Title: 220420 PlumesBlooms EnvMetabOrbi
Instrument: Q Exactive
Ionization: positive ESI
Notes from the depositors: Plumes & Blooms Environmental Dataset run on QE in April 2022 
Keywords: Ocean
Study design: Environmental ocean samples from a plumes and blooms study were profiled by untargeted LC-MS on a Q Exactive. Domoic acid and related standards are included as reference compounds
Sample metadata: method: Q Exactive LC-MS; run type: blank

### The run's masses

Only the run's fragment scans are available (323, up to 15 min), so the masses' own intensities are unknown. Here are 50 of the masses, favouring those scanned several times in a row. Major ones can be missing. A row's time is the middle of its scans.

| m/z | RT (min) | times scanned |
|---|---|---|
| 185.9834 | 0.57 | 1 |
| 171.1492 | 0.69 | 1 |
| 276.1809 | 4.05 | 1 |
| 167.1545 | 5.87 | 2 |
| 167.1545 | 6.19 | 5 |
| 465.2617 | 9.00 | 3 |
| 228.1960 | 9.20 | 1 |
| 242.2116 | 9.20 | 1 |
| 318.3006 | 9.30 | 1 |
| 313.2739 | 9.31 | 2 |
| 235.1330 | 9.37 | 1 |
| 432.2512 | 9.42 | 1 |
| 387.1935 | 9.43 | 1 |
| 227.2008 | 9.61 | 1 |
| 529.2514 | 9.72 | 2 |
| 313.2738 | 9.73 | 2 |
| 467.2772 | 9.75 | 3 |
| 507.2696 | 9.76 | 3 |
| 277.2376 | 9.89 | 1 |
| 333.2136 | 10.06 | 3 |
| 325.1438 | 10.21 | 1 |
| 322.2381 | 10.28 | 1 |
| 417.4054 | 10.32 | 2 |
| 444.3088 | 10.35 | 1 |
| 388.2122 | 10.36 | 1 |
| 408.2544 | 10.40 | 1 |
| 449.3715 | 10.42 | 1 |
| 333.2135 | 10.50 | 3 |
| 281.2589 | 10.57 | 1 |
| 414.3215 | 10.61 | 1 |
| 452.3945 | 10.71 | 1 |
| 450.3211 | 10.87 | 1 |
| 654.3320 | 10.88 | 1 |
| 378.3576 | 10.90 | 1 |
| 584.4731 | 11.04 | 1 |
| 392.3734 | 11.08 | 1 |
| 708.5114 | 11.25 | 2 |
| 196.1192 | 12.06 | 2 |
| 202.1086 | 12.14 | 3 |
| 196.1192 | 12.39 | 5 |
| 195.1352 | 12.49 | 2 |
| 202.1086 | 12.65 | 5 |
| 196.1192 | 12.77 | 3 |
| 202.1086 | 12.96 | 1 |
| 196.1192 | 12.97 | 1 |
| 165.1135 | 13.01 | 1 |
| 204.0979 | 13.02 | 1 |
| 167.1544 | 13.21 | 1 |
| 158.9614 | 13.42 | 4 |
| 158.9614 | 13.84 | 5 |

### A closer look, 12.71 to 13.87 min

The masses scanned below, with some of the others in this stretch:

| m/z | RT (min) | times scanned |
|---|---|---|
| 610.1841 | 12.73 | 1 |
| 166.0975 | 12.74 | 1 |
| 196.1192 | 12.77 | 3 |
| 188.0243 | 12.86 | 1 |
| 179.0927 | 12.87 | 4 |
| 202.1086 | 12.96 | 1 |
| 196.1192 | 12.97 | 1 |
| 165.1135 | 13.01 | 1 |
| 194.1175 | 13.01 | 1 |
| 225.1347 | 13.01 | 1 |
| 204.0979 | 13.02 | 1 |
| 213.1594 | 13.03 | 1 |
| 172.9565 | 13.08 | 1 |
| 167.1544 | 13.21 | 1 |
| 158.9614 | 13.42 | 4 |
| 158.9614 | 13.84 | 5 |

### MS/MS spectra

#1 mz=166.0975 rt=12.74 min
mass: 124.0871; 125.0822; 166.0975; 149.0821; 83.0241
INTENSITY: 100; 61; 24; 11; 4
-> C8H12N3O+; most likely C8H11N3O as [M+H]+. No structure assigned. (p = 0.87).
Assigned peaks: 166.0975 C8H12N3O+ (precursor) | 124.0871 C6H10N3+ (C2H2O lost) | 83.0241 C3H3N2O+ (C5H9N lost)
Structure candidates for C8H11N3O [M+H]+, most likely first: 0.09 N-(2,5-dimethylpyrimidin-4-yl)acetamide, CC(=O)Nc1nc(C)ncc1C (in silico) | 0.04 CC(=O)Nc1cnc(C)nc1C (in silico) | 0.04 CC(=O)Nc1nc(C)cnc1C (in silico) | 0.83 none of these

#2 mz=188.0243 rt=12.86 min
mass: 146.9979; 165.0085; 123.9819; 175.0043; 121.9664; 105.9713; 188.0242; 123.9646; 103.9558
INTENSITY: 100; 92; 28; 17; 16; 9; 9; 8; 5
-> Probably not a sample metabolite as such: iron adduct ion, FeC5H12N2O2+. (p = 0.65)

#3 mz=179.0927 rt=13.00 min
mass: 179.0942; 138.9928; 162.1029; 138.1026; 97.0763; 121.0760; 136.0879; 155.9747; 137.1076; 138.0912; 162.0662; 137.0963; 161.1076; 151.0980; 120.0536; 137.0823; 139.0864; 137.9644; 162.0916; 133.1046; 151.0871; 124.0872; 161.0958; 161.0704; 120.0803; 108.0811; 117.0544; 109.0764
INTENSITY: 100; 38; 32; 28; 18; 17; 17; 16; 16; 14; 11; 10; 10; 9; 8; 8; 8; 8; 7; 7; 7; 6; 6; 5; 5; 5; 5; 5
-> Composition C8H11N4O+; not identified further. A better scan would help confirm this.

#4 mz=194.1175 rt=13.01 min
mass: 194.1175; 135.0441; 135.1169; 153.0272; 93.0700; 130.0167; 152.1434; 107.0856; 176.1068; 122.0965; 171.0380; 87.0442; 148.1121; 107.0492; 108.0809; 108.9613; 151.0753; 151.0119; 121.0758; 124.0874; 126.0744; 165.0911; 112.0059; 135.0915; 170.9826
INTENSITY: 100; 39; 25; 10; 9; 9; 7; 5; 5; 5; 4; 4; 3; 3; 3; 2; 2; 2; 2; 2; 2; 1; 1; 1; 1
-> C11H16NO2+; most likely C11H15NO2 as [M+H]+. No structure assigned. (p = 0.84).
Assigned peaks: 194.1175 C11H16NO2+ (precursor) | 176.1068 C11H14NO+ (H2O lost) | 151.0753 C9H11O2+ (C2H5N lost) | 148.1121 C10H14N+ (CH2O2 lost) | 135.1169 C10H15+ (CHNO2 lost) | 135.0441 C8H7O2+ (C3H9N lost) | 122.0965 C8H12N+ (C3H4O2 lost) | 108.0809 C7H10N+ (C4H6O2 lost) | 107.0856 C8H11+ (C3H5NO2 lost) | 107.0492 C7H7O+ (C4H9NO lost) | 93.0700 C7H9+ (C4H7NO2 lost) | 87.0442 C4H7O2+ (C7H9N lost)

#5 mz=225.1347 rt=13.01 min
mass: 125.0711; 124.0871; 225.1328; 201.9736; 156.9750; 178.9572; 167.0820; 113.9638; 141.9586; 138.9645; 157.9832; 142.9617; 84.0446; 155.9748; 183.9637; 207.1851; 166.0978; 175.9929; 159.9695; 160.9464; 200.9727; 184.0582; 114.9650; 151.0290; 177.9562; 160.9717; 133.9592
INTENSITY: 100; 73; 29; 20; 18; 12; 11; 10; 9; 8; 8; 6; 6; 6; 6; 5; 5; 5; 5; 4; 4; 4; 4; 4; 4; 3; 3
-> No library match. Candidate ion formulas, none certain: C10H17N4O2+, score 0.10. By mass alone: 167.0820 C8H11N2O2+, 125.0711 C6H9N2O+, 124.0871 C6H10N3+, 84.0446 C4H6NO+.

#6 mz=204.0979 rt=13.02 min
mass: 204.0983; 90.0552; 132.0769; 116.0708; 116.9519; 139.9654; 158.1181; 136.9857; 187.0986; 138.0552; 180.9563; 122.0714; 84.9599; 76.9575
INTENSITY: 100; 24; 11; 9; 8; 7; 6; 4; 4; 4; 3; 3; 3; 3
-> Ion formula probably C7H14N3O4+. The call may need more than this one scan. (p = 0.82).
Assigned peaks: 204.0983 C7H14N3O4+ (precursor) | 132.0769 C4H10N3O2+ (C3H4O2 lost) | 122.0714 C6H8N3+ | 116.0708 C5H10NO2+ (C2H4N2O2 lost) | 90.0552 C3H8NO2+ (C4H6N2O2 lost)

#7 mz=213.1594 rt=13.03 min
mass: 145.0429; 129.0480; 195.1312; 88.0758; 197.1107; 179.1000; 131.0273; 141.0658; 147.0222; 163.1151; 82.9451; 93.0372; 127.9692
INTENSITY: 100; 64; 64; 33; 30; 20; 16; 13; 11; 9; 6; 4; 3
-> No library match. No formula scored well. By mass alone: 141.0658 C6H9N2O2+, 88.0758 C4H10NO+.

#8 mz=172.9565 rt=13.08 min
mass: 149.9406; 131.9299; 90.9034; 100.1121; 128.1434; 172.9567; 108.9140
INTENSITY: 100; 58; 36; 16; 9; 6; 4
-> Reads as inorganic or metal-containing ion. (p = 0.80)

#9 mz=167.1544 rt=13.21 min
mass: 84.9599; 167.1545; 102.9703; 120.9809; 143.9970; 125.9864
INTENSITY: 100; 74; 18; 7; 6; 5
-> Ion formula probably C10H19N2+. The call may need more than this one scan. Some main peaks are unassigned, so the spectrum may be mixed.

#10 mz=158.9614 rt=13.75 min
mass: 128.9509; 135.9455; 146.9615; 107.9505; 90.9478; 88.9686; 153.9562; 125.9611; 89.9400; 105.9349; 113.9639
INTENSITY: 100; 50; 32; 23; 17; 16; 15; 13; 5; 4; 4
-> Reads as salt cluster ion. (p = 0.80)

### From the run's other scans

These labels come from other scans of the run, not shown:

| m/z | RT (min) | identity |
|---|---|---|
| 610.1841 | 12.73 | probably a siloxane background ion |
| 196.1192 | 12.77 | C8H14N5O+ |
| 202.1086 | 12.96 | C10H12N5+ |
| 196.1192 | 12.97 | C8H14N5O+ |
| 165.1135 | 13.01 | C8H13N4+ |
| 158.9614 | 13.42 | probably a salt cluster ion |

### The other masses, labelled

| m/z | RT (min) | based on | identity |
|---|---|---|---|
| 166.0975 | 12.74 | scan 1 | probably C8H11N3O [M+H]+ |
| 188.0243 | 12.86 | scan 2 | probably an iron adduct ion |
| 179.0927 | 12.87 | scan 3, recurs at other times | probably C8H11N4O+ (perhaps background, or a peak's tail) |
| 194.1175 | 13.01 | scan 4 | probably C11H15NO2 [M+H]+ |
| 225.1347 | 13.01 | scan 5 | unknown |
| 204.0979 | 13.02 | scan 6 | tentatively C7H14N3O4+ |
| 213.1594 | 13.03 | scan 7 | unknown |
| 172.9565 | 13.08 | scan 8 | probably an inorganic or metal-containing ion |
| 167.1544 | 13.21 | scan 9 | tentatively C10H19N2+ (the spectrum may be mixed) |
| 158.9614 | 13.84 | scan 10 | probably a salt cluster ion |